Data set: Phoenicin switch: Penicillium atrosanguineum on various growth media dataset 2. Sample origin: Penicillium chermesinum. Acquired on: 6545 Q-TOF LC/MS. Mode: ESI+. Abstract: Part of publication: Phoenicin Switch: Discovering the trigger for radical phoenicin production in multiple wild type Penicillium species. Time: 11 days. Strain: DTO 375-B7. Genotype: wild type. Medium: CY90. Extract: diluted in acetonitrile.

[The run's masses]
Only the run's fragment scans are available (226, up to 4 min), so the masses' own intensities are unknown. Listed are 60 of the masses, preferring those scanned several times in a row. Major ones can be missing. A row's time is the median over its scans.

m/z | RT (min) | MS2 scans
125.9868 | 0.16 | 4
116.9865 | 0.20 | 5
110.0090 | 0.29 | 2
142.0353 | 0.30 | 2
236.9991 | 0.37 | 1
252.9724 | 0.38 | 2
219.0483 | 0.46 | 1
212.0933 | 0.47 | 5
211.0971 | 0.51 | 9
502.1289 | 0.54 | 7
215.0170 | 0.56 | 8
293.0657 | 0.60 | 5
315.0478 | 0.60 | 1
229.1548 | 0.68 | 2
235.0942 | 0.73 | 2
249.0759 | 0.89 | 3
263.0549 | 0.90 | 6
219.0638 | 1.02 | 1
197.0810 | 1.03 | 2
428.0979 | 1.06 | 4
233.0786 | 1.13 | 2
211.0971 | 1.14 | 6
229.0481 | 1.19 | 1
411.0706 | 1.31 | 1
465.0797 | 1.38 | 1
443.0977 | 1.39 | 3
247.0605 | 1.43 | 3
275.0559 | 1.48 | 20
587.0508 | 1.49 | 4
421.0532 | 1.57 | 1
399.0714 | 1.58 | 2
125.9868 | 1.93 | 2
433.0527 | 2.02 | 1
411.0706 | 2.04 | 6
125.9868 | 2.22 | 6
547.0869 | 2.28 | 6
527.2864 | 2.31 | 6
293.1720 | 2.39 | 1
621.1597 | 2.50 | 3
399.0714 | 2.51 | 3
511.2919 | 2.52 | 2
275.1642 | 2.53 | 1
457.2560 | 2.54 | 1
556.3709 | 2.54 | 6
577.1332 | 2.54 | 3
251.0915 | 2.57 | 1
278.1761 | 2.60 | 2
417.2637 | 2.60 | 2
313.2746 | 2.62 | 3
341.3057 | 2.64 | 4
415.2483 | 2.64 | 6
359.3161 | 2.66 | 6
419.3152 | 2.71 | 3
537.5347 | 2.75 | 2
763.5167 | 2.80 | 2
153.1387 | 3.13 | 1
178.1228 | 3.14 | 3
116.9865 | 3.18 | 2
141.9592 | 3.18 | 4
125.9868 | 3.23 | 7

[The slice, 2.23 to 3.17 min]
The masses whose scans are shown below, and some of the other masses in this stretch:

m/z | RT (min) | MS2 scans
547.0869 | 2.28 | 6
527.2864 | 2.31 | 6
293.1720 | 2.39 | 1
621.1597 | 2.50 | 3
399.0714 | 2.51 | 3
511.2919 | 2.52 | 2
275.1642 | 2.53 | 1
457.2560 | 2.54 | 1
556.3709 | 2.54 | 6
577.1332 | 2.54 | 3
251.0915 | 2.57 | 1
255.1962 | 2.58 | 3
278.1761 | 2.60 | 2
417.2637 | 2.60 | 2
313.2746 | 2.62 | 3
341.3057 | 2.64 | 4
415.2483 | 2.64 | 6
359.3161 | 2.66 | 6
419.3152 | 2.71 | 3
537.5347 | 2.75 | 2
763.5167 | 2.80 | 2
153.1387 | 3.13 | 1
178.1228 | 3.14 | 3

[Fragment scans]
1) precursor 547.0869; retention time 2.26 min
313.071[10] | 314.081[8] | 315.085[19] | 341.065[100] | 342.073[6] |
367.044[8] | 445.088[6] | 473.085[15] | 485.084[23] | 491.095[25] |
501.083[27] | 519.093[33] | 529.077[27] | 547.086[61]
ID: C28H19O12+; most likely C28H18O12 as [M+H]+. No structure assigned.
Peaks:
- 313.071 C17H13O6+
- 341.065 C18H13O7+
- 367.044 C19H11O8+
- 445.088 C25H17O8+
- 473.085 C26H17O9+
- 485.084 C27H17O9+
- 491.095 C26H19O10+
- 501.083 C27H17O10+
- 519.093 C27H19O11+
- 529.077 C28H17O11+
- 547.086 precursor
Ranked candidates for C28H18O12 [M+H]+:
- 0.21 CC1Cc2cc(O)c3c(c2C(=O)O1)C(=O)C(O)=C(C1=C(O)C(=O)c2c(c(O)cc4c2C(=O)OC(C)C4)C1=O)C3=O
- 0.16 Bisnorxanthomegnin, CC1Cc2cc3c(c(O)c2C(=O)O1)C(O)=C(C1=C(O)c2c(cc4c(c2O)C(=O)OC(C)C4)C(=O)C1=O)C(=O)C3=O
- 0.09 O=C1C=C(O)C(=C2C(=O)C(c3c(O)cc(O)c(-c4cc(O)cc(O)c4)c3O)=C2O)C(O)=C1c1cc(O)cc(O)c1
- 0.54 something else

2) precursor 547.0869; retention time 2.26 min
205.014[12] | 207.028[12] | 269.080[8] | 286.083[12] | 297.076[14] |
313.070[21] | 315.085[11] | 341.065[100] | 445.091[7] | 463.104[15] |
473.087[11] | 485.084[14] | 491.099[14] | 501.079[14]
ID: C28H19O12+; most likely C28H18O12 as [M+H]+. No structure assigned.
Peaks:
- 207.028 C10H7O5+
- 269.080 C16H13O4+
- 297.076 C17H13O5+
- 313.070 C17H13O6+
- 341.065 C18H13O7+
- 445.091 C25H17O8+
- 463.104 C25H19O9+
- 473.087 C26H17O9+
- 485.084 C27H17O9+
- 491.099 C26H19O10+
- 501.079 C27H17O10+

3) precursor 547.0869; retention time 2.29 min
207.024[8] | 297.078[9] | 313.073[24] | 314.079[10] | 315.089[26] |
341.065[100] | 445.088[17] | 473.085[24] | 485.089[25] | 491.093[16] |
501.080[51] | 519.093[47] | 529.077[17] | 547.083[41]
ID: C28H19O12+; most likely C28H18O12 as [M+H]+. No structure assigned.
Peaks:
- 313.073 C17H13O6+
- 341.065 C18H13O7+
- 445.088 C25H17O8+
- 473.085 C26H17O9+
- 485.089 C27H17O9+
- 491.093 C26H19O10+
- 501.080 C27H17O10+
- 519.093 C27H19O11+
- 529.077 C28H17O11+
- 547.083 precursor
Ranked candidates for C28H18O12 [M+H]+:
- 0.21 CC1Cc2cc(O)c3c(c2C(=O)O1)C(=O)C(O)=C(C1=C(O)C(=O)c2c(c(O)cc4c2C(=O)OC(C)C4)C1=O)C3=O
- 0.16 Bisnorxanthomegnin, CC1Cc2cc3c(c(O)c2C(=O)O1)C(O)=C(C1=C(O)c2c(cc4c(c2O)C(=O)OC(C)C4)C(=O)C1=O)C(=O)C3=O
- 0.09 O=C1C=C(O)C(=C2C(=O)C(c3c(O)cc(O)c(-c4cc(O)cc(O)c4)c3O)=C2O)C(O)=C1c1cc(O)cc(O)c1
- 0.54 something else

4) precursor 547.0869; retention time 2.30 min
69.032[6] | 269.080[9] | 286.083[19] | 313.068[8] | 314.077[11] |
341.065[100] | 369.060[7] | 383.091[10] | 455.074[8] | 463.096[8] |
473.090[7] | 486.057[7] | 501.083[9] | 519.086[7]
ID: C28H19O12+; most likely C28H18O12 as [M+H]+. No structure assigned.
Peaks:
- 69.032 C4H5O+
- 269.080 C16H13O4+
- 341.065 C18H13O7+
- 369.060 C19H13O8+
- 383.091 C24H15O5+
- 455.074 C26H15O8+
- 463.096 C25H19O9+
- 473.090 C26H17O9+
- 501.083 C27H17O10+
- 519.086 C27H19O11+

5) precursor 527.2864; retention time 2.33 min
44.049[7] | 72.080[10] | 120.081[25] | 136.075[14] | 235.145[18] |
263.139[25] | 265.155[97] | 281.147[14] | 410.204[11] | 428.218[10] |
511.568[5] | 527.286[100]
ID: C28H39N4O6+; most likely C28H38N4O6 as [M+H]+. No structure assigned.
Peaks:
- 44.049 C2H6N+
- 72.080 C4H10N+
- 120.081 C8H10N+
- 136.075 C8H10NO+
- 235.145 C13H19N2O2+
- 263.139 C14H19N2O3+
- 410.204 C23H28N3O4+
- 428.218 C23H30N3O5+
- 527.286 precursor
Ranked candidates for C28H38N4O6 [M+H]+:
- 0.18 CC(C)C(N)C(=O)NC(Cc1ccc(O)cc1)C(=O)NC(Cc1ccccc1)C(=O)NC(C(=O)O)C(C)C (in silico)
- 0.82 something else

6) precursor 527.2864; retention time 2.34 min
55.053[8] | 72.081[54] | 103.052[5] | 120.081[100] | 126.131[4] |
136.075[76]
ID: Ion formula C28H39N4O6+; adduct and structure open. Likely class: Polypeptides.
Peaks:
- 55.053 C4H7+
- 72.081 C4H10N+
- 103.052 C8H7+
- 120.081 C8H10N+
- 136.075 C8H10NO+

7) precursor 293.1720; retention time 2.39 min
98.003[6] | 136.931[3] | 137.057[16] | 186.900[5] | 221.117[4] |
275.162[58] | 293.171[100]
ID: Best ion formula, uncertain: C15H26NaO4+.
Peaks:
- 137.057 C6H10NaO2+
- 275.162 C15H24NaO3+
- 293.171 precursor

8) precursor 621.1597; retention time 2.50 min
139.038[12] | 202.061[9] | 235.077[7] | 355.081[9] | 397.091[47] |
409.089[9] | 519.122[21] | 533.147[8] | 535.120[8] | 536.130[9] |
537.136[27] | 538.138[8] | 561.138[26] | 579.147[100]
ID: Neutral losses: C2H2O to 579.147, C2H4O2 to 561.138.

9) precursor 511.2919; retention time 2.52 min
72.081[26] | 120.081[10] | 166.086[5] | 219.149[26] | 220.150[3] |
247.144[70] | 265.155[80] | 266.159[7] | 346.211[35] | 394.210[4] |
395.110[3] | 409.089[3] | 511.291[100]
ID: C28H39N4O5+; most likely C28H38N4O5 as [M+H]+. No structure assigned.
Peaks:
- 72.081 C4H10N+
- 120.081 C8H10N+
- 166.086 C9H12NO2+
- 219.149 C13H19N2O+
- 247.144 C14H19N2O2+
- 265.155 C14H21N2O3+
- 346.211 C19H28N3O3+
- 394.210 C23H28N3O3+
- 511.291 precursor
Ranked candidates for C28H38N4O5 [M+H]+:
- 0.44 Bilaid A, CC(C)C(NC(=O)C(N)Cc1ccccc1)C(=O)NC(C(=O)NC(Cc1ccccc1)C(=O)O)C(C)C
- 0.03 CC(C)C(N)C(=O)NC(Cc1ccccc1)C(=O)NC(C(=O)NC(Cc1ccccc1)C(=O)O)C(C)C (in silico)
- 0.53 something else

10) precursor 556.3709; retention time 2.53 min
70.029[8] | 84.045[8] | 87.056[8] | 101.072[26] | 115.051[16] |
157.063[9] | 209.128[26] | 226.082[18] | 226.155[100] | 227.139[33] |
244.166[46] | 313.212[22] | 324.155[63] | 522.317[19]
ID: C27H50N5O7+; most likely C27H49N5O7 as [M+H]+. No structure assigned. Likely class: Carboxylic acids and derivatives.
Peaks:
- 70.029 C3H4NO+
- 84.045 C4H6NO+
- 87.056 C3H7N2O+
- 101.072 C4H9N2O+
- 115.051 C4H7N2O2+
- 209.128 C11H17N2O2+
- 226.082 C9H12N3O4+
- 226.155 C11H20N3O2+
- 227.139 C11H19N2O3+
- 244.166 C11H22N3O3+
- 313.212 C16H29N2O4+
- 324.155 C15H22N3O5+
Ranked candidates for C27H49N5O7 [M+H]+:
- 0.46 CCCCCCCCCC(O)CC(=O)NC(CC(N)=O)C(=O)NC(CCC(N)=O)C(=O)NC(C=O)CC(C)C
- 0.07 CC(C)CC(C=O)NC(=O)C(CCC(N)=O)NC(=O)C(CC(N)=O)NC(=O)CCCCCCCCCCCO
- 0.05 CCCCCCCCCCC(O)C(=O)NC(CC(N)=O)C(=O)NC(CCC(N)=O)C(=O)NC(C=O)CC(C)C
- 0.42 something else

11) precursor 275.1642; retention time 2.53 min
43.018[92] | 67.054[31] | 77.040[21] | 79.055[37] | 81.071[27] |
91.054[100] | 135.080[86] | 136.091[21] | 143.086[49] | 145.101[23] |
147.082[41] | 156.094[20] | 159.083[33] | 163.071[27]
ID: C17H23O3+; most likely C17H22O3 as [M+H]+. No structure assigned.
Peaks:
- 43.018 C2H3O+
- 67.054 C5H7+
- 77.040 C6H5+
- 79.055 C6H7+
- 81.071 C6H9+
- 91.054 C7H7+
- 135.080 C9H11O+
- 143.086 C11H11+
- 145.101 C11H13+

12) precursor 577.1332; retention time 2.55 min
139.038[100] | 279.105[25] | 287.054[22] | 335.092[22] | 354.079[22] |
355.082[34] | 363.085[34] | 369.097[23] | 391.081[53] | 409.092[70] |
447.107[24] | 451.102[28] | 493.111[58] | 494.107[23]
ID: Best ion formula, uncertain: C30H25O12+.
Peaks:
- 139.038 C7H7O3+
- 287.054 C15H11O6+
- 335.092 C20H15O5+
- 355.082 C19H15O7+
- 363.085 C21H15O6+
- 391.081 C22H15O7+
- 409.092 C22H17O8+
- 447.107 C25H19O8+
- 451.102 C24H19O9+
- 493.111 C26H21O10+

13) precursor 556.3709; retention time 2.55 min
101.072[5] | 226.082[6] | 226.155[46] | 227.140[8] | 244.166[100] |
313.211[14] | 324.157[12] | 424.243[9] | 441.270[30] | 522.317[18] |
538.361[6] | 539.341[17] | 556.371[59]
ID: C27H50N5O7+; most likely C27H49N5O7 as [M+H]+. No structure assigned. Likely class: Carboxylic acids and derivatives.
Peaks:
- 101.072 C4H9N2O+
- 226.082 C9H12N3O4+
- 226.155 C11H20N3O2+
- 324.157 C15H22N3O5+
- 424.243 C21H34N3O6+
- 538.361 C27H48N5O6+
- 539.341 C27H47N4O7+
- 556.371 precursor
Ranked candidates for C27H49N5O7 [M+H]+:
- 0.40 CCCCCCCCCC(O)CC(=O)NC(CC(N)=O)C(=O)NC(CCC(N)=O)C(=O)NC(C=O)CC(C)C
- 0.10 CC(C)CC(C=O)NC(=O)C(CCC(N)=O)NC(=O)C(CC(N)=O)NC(=O)CCCCCCCCCCCO
- 0.05 CCCCCCCCCCC(O)C(=O)NC(CC(N)=O)C(=O)NC(CCC(N)=O)C(=O)NC(C=O)CC(C)C
- 0.45 something else

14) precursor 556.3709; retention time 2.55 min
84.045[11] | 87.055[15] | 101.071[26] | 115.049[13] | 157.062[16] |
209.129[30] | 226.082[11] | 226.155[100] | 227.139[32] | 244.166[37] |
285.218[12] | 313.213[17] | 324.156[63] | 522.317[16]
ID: C27H50N5O7+; most likely C27H49N5O7 as [M+H]+. No structure assigned. Likely class: Carboxylic acids and derivatives.
Peaks:
- 84.045 C4H6NO+
- 87.055 C3H7N2O+
- 101.071 C4H9N2O+
- 115.049 C4H7N2O2+
- 209.129 C11H17N2O2+
- 226.082 C9H12N3O4+
- 226.155 C11H20N3O2+
- 227.139 C11H19N2O3+
- 313.213 C16H29N2O4+
- 324.156 C15H22N3O5+
Ranked candidates for C27H49N5O7 [M+H]+:
- 0.46 CCCCCCCCCC(O)CC(=O)NC(CC(N)=O)C(=O)NC(CCC(N)=O)C(=O)NC(C=O)CC(C)C
- 0.07 CC(C)CC(C=O)NC(=O)C(CCC(N)=O)NC(=O)C(CC(N)=O)NC(=O)CCCCCCCCCCCO
- 0.05 CCCCCCCCCCC(O)C(=O)NC(CC(N)=O)C(=O)NC(CCC(N)=O)C(=O)NC(C=O)CC(C)C
- 0.42 something else

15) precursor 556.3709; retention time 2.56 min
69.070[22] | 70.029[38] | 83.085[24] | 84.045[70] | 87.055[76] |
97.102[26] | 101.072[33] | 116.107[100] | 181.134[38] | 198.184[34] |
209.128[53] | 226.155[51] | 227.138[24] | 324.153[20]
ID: C27H50N5O7+; most likely C27H49N5O7 as [M+H]+. No structure assigned.
Peaks:
- 69.070 C5H9+
- 70.029 C3H4NO+
- 83.085 C6H11+
- 84.045 C4H6NO+
- 87.055 C3H7N2O+
- 97.102 C7H13+
- 101.072 C4H9N2O+
- 116.107 C6H14NO+
- 181.134 C10H17N2O+
- 198.184 C12H24NO+
- 209.128 C11H17N2O2+
- 226.155 C11H20N3O2+
- 227.138 C11H19N2O3+
Ranked candidates for C27H49N5O7 [M+H]+:
- 0.44 CCCCCCCCCC(O)CC(=O)NC(CC(N)=O)C(=O)NC(CCC(N)=O)C(=O)NC(C=O)CC(C)C
- 0.07 CC(C)CC(C=O)NC(=O)C(CCC(N)=O)NC(=O)C(CC(N)=O)NC(=O)CCCCCCCCCCCO
- 0.04 CCCCCCCCCCC(O)C(=O)NC(CC(N)=O)C(=O)NC(CCC(N)=O)C(=O)NC(C=O)CC(C)C
- 0.03 CC(C)CC(C=O)N(C(=O)CCCCCCCCCCCO)C(=O)C(CCC(N)=O)NC(=O)C(N)CC(N)=O
- 0.42 something else

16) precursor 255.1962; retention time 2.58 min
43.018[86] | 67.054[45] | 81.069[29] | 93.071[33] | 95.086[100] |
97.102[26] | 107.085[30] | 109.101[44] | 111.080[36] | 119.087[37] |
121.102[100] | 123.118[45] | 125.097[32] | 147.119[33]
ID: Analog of FA 18:2;O; mass difference -42.0470, -C3H6. So [M+H]+ of C15H26O3. The formula is firmer than the structure.
Peaks:
- 43.018 C2H3O+
- 67.054 C5H7+
- 81.069 C6H9+
- 93.071 C7H9+
- 95.086 C7H11+
- 97.102 C7H13+
- 107.085 C8H11+
- 109.101 C8H13+
- 111.080 C7H11O+
- 119.087 C9H11+
- 121.102 C9H13+
- 123.118 C9H15+
- 125.097 C8H13O+

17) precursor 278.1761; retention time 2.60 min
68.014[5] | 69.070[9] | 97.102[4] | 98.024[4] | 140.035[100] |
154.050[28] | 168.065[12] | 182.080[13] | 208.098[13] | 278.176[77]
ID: Level 3: C16H23NO3 | [M+H]+ | 2-hydroxy-6,6a,8,10-tetramethyl-6,7,8,9,10,10a-hexahydroisochromeno[4,3-c]pyridin-1-one or isomer | CC1CC(C)C2c3c(ccn(O)c3=O)OC(C)C2(C)C1. Compound class: Organoheterocyclic compounds > Benzopyrans.
Peaks:
- 140.035 C6H6NO3+
- 154.050 C7H8NO3+
- 168.065 C8H10NO3+
- 182.080 C9H12NO3+
- 208.098 C11H14NO3+
- 278.176 precursor

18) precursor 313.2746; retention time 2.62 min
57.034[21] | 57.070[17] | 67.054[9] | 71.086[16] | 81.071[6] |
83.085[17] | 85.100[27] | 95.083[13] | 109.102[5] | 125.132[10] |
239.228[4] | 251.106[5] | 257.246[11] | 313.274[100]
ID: Ion formula C19H37O3+; adduct and structure open. Likely class: Glycerolipids.
Peaks:
- 57.034 C3H5O+
- 57.070 C4H9+
- 67.054 C5H7+
- 71.086 C5H11+
- 81.071 C6H9+
- 83.085 C6H11+
- 85.100 C6H13+
- 109.102 C8H13+
- 125.132 C9H17+
- 257.246 C16H33O2+
- 313.274 precursor

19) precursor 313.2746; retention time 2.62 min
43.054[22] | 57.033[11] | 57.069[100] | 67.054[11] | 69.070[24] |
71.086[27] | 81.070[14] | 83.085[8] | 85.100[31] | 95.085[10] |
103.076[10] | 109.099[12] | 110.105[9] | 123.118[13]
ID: Probably MG 16:0, C19H38O4, as [M+H-H2O]+.
Peaks:
- 43.054 C3H7+
- 57.033 C3H5O+
- 57.069 C4H9+
- 67.054 C5H7+
- 69.070 C5H9+
- 71.086 C5H11+
- 81.070 C6H9+
- 83.085 C6H11+
- 85.100 C6H13+
- 95.085 C7H11+
- 103.076 C5H11O2+
- 109.099 C8H13+
- 123.118 C9H15+

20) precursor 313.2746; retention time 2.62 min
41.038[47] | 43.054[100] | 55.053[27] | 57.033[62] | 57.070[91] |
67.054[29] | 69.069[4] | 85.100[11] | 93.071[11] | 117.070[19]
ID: Ion formula C19H37O3+; adduct and structure open.
Peaks:
- 41.038 C3H5+
- 43.054 C3H7+
- 55.053 C4H7+
- 57.033 C3H5O+
- 57.070 C4H9+
- 67.054 C5H7+
- 69.069 C5H9+
- 85.100 C6H13+
- 93.071 C7H9+
- 117.070 C9H9+

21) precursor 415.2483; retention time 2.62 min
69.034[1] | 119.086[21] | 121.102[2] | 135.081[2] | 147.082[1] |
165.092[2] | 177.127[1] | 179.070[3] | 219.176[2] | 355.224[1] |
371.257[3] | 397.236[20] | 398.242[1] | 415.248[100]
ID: Ion formula C25H35O5+; adduct and structure open.
Peaks:
- 69.034 C4H5O+
- 119.086 C9H11+
- 121.102 C9H13+
- 135.081 C9H11O+
- 147.082 C10H11O+
- 165.092 C10H13O2+
- 177.127 C12H17O+
- 179.070 C10H11O3+
- 219.176 C15H23O+
- 355.224 C23H31O3+
- 371.257 C24H35O3+
- 397.236 C25H33O4+
- 415.248 precursor

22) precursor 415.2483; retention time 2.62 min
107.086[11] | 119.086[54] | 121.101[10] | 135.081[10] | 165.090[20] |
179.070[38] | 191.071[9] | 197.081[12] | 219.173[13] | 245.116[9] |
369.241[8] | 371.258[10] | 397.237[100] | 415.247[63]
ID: Ion formula C25H35O5+; adduct and structure open.
Peaks:
- 107.086 C8H11+
- 119.086 C9H11+
- 121.101 C9H13+
- 135.081 C9H11O+
- 165.090 C10H13O2+
- 179.070 C10H11O3+
- 191.071 C11H11O3+
- 197.081 C10H13O4+
- 219.173 C15H23O+
- 245.116 C15H17O3+
- 369.241 C24H33O3+
- 371.258 C24H35O3+
- 397.237 C25H33O4+
- 415.247 precursor

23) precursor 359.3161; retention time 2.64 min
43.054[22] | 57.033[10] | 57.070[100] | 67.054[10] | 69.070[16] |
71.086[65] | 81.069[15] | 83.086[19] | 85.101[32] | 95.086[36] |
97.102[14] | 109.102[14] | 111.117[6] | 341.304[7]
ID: Lipid MG 18:0 (C21H42O4, [M+H]+), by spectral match. Branching and the place of the chain on the backbone are not determined. Belongs to monoacylglycerol.
Peaks:
- 57.033 C3H5O+
- 57.070 C4H9+
- 67.054 C5H7+
- 69.070 C5H9+
- 71.086 C5H11+
- 81.069 C6H9+
- 83.086 C6H11+
- 85.101 C6H13+
- 95.086 C7H11+
- 97.102 C7H13+
- 109.102 C8H13+
- 111.117 C8H15+
- 341.304 C21H41O3+

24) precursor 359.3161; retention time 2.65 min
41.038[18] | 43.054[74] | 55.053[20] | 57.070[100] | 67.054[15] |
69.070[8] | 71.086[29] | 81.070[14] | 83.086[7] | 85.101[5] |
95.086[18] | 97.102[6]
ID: C21H43O4+; most likely C21H42O4 as [M+H]+. No structure assigned. Likely class: Glycerolipids.
Peaks:
- 41.038 C3H5+
- 43.054 C3H7+
- 55.053 C4H7+
- 57.070 C4H9+
- 67.054 C5H7+
- 69.070 C5H9+
- 71.086 C5H11+
- 81.070 C6H9+
- 83.086 C6H11+
- 85.101 C6H13+
- 95.086 C7H11+
- 97.102 C7H13+

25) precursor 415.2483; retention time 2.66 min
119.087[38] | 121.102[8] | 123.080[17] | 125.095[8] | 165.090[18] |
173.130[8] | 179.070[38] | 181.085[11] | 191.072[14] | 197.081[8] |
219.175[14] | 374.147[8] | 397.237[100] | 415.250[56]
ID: Best ion formula, uncertain: C25H35O5+.
Peaks:
- 119.087 C9H11+
- 121.102 C9H13+
- 123.080 C8H11O+
- 125.095 C8H13O+
- 165.090 C10H13O2+
- 173.130 C13H17+
- 179.070 C10H11O3+
- 181.085 C10H13O3+
- 191.072 C11H11O3+
- 197.081 C10H13O4+
- 219.175 C15H23O+
- 397.237 C25H33O4+
- 415.250 precursor

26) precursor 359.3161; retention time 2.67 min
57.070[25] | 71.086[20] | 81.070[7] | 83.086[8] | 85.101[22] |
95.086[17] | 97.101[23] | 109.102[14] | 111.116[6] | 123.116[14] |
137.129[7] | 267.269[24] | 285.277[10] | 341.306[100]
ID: C21H42O4, seen as [M+H]+: MG 18:0. Branching and the place of the chain on the backbone are not determined. Class: monoacylglycerol.
Peaks:
- 57.070 C4H9+
- 71.086 C5H11+
- 81.070 C6H9+
- 83.086 C6H11+
- 85.101 C6H13+
- 95.086 C7H11+
- 97.101 C7H13+
- 109.102 C8H13+
- 111.116 C8H15+
- 123.116 C9H15+
- 267.269 C18H35O+
- 285.277 C18H37O2+
- 341.306 C21H41O3+

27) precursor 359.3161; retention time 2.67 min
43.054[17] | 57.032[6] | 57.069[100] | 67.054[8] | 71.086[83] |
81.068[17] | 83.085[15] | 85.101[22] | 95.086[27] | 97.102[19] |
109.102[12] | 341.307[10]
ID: Lipid MG 18:0 (C21H42O4, [M+H]+), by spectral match. Belongs to monoacylglycerol.
Peaks:
- 57.032 C3H5O+
- 57.069 C4H9+
- 67.054 C5H7+
- 71.086 C5H11+
- 81.068 C6H9+
- 83.085 C6H11+
- 85.101 C6H13+
- 95.086 C7H11+
- 97.102 C7H13+
- 109.102 C8H13+
- 341.307 C21H41O3+

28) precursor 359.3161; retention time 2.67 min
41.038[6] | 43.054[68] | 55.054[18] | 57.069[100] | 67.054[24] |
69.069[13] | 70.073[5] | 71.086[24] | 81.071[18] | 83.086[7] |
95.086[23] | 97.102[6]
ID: C21H43O4+; most likely C21H42O4 as [M+H]+. No structure assigned. Likely class: Glycerolipids.
Peaks:
- 41.038 C3H5+
- 43.054 C3H7+
- 55.054 C4H7+
- 57.069 C4H9+
- 67.054 C5H7+
- 69.069 C5H9+
- 71.086 C5H11+
- 81.071 C6H9+
- 83.086 C6H11+
- 95.086 C7H11+
- 97.102 C7H13+

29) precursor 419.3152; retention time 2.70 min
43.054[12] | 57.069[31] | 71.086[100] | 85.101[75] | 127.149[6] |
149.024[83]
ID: C26H42O4, seen as [M+H]+. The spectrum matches Bis(3,5,5-trimethylhexyl) phthalate, CC(CCOC(=O)c1ccccc1C(=O)OCCC(C)CC(C)(C)C)CC(C)(C)C (MSI level 2). No standard was run, so an isomer is possible.
Peaks:
- 43.054 C3H7+
- 57.069 C4H9+
- 71.086 C5H11+
- 85.101 C6H13+
- 127.149 C9H19+
- 149.024 C8H5O3+

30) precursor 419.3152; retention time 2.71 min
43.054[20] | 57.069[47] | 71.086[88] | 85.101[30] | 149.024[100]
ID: Neutral formula C26H42O4 ([M+H]+); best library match Bis(3,5,5-trimethylhexyl) phthalate, SMILES CC(CCOC(=O)c1ccccc1C(=O)OCCC(C)CC(C)(C)C)CC(C)(C)C. The isomer Maxacalcitol (C=C1C(=CC=C2CCCC3(C)C2CCC3C(C)OCCC(C)(C)O)CC(O)CC1O) fits about as well.
Peaks:
- 43.054 C3H7+
- 57.069 C4H9+
- 71.086 C5H11+
- 85.101 C6H13+
- 149.024 C8H5O3+

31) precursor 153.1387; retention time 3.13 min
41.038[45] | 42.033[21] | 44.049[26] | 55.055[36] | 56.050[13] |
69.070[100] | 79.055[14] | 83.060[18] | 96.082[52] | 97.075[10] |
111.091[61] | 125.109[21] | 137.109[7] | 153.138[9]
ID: Level 3: C9H16N2 | [M+H]+ | 1,8-Diazabicyclo[5.4.0]undec-7-ene or isomer | C1CCC2=NCCCN2CC1. Compound class: Organoheterocyclic compounds > Azepanes.
Peaks:
- 41.038 C3H5+
- 42.033 C2H4N+
- 44.049 C2H6N+
- 55.055 C4H7+
- 56.050 C3H6N+
- 69.070 C5H9+
- 79.055 C6H7+
- 83.060 C4H7N2+
- 96.082 C6H10N+
- 97.075 C5H9N2+
- 111.091 C6H11N2+
- 153.138 precursor

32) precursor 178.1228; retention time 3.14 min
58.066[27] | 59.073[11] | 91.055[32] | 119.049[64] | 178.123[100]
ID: Ion formula C11H16NO+; adduct and structure open. Likely class: Benzene and substituted derivatives.
Peaks:
- 58.066 C3H8N+
- 91.055 C7H7+
- 119.049 C8H7O+
- 178.123 precursor
Ranked candidates for C11H16NO [M]+:
- 0.34 (3-formylphenyl)methyl-trimethylazanium, C[N+](C)(C)Cc1cccc(C=O)c1
- 0.27 (2-formylphenyl)methyl-trimethylazanium, C[N+](C)(C)Cc1ccccc1C=O
- 0.16 trimethyl(phenacyl)azanium, C[N+](C)(C)CC(=O)c1ccccc1
- 0.04 (4-formylphenyl)methyl-trimethylazanium, C[N+](C)(C)Cc1ccc(C=O)cc1
- 0.19 something else

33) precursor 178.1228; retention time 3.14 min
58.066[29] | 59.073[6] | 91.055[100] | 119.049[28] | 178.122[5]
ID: C11H16NO+; most likely C11H15NO as [M+H]+. No structure assigned.
Peaks:
- 58.066 C3H8N+
- 91.055 C7H7+
- 119.049 C8H7O+
- 178.122 precursor

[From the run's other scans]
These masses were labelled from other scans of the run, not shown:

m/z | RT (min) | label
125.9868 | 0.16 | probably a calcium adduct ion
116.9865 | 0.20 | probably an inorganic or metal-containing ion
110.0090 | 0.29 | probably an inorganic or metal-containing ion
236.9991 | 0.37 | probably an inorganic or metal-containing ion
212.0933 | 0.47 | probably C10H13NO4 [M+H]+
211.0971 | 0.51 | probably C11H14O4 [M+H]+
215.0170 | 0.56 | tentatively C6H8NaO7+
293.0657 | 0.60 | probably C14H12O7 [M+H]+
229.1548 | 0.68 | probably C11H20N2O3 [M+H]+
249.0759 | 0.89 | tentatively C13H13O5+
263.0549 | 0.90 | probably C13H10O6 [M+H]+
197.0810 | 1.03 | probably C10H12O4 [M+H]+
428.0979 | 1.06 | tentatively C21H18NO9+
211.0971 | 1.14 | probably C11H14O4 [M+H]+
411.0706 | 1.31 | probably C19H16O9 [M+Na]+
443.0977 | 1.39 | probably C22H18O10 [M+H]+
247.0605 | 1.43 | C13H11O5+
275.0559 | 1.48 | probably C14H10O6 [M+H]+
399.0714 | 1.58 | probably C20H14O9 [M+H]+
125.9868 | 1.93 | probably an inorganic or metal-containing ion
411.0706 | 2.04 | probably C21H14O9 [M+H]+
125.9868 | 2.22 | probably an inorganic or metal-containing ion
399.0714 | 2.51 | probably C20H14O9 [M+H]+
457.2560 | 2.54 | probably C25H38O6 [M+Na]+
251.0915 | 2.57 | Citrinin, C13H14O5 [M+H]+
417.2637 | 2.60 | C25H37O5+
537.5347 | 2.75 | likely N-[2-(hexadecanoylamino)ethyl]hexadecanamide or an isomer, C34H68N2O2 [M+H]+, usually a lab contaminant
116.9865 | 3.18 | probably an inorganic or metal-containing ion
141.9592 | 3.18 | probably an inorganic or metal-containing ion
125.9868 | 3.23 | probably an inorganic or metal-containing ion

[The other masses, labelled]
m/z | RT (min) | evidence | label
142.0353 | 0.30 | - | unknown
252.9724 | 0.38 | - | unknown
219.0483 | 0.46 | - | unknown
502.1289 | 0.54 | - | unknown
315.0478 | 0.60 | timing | probably [M+Na]+ of the molecule that gives 293.0657 (C14H12O7)
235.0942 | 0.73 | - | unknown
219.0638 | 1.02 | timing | probably [M+Na]+ of the molecule that gives 197.0810 (C10H12O4)
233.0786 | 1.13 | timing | probably [M+Na]+ of the molecule that gives 211.0971 (C11H14O4)
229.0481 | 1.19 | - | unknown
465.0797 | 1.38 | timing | probably [M+Na]+ of the molecule that gives 443.0977 (C22H18O10)
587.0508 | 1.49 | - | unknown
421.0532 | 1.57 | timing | probably [M+Na]+ of the molecule that gives 399.0714 (C20H14O9)
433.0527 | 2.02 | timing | probably [M+Na]+ of the molecule that gives 411.0706 (C21H14O9)
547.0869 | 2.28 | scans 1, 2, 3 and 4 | probably C28H18O12 [M+H]+
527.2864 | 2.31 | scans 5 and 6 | probably C28H38N4O6 [M+H]+
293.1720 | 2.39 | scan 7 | tentatively C15H26NaO4+
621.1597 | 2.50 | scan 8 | unknown
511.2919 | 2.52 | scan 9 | probably C28H38N4O5 [M+H]+
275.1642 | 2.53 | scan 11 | probably C17H22O3 [M+H]+
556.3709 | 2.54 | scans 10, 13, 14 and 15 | probably C27H49N5O7 [M+H]+
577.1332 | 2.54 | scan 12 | tentatively C30H25O12+
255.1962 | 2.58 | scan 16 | probably C15H26O3 [M+H]+
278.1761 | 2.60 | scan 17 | tentatively 2-hydroxy-6,6a,8,10-tetramethyl-6,7,8,9,10,10a-hexahydroisochromeno[4,3-c]pyridin-1-one or an isomer, C16H23NO3 [M+H]+
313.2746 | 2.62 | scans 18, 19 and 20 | likely MG 16:0, C19H38O4 [M+H-H2O]+
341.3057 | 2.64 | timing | probably [M+H-H2O]+ of the molecule that gives 359.3161 (putatively MG 18:0)
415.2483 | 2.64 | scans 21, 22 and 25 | C25H35O5+
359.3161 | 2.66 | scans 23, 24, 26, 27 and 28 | putatively MG 18:0, C21H42O4 [M+H]+
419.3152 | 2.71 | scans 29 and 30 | putatively Bis(3,5,5-trimethylhexyl) phthalate or an isomer, C26H42O4 [M+H]+, usually a lab contaminant
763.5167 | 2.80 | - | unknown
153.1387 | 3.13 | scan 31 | tentatively 1,8-Diazabicyclo[5.4.0]undec-7-ene or an isomer, C9H16N2 [M+H]+, usually a lab contaminant
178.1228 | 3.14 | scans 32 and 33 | probably C11H15NO [M+H]+

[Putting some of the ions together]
- At 0.60 min, 2 masses probably come from one molecule, C14H12O7: 293.0657 [M+H]+ and 315.0478 [M+Na]+.
- At 1.03 min, 2 masses probably come from one molecule, C10H12O4: 197.0810 [M+H]+ and 219.0638 [M+Na]+.
- At 1.14 min, 2 masses probably come from one molecule, C11H14O4: 211.0971 [M+H]+ and 233.0786 [M+Na]+.
- At 1.39 min, 2 masses probably come from one molecule, C22H18O10: 443.0977 [M+H]+ and 465.0797 [M+Na]+.
- At 1.58 min, 2 masses probably come from one molecule, C20H14O9: 399.0714 [M+H]+ and 421.0532 [M+Na]+.
- At 2.04 min, 2 masses probably come from one molecule, C21H14O9: 411.0706 [M+H]+ and 433.0527 [M+Na]+.
- At 2.66 min, 2 masses probably come from one molecule, putatively MG 18:0 (C21H42O4): 359.3161 [M+H]+ and 341.3057 [M+H-H2O]+.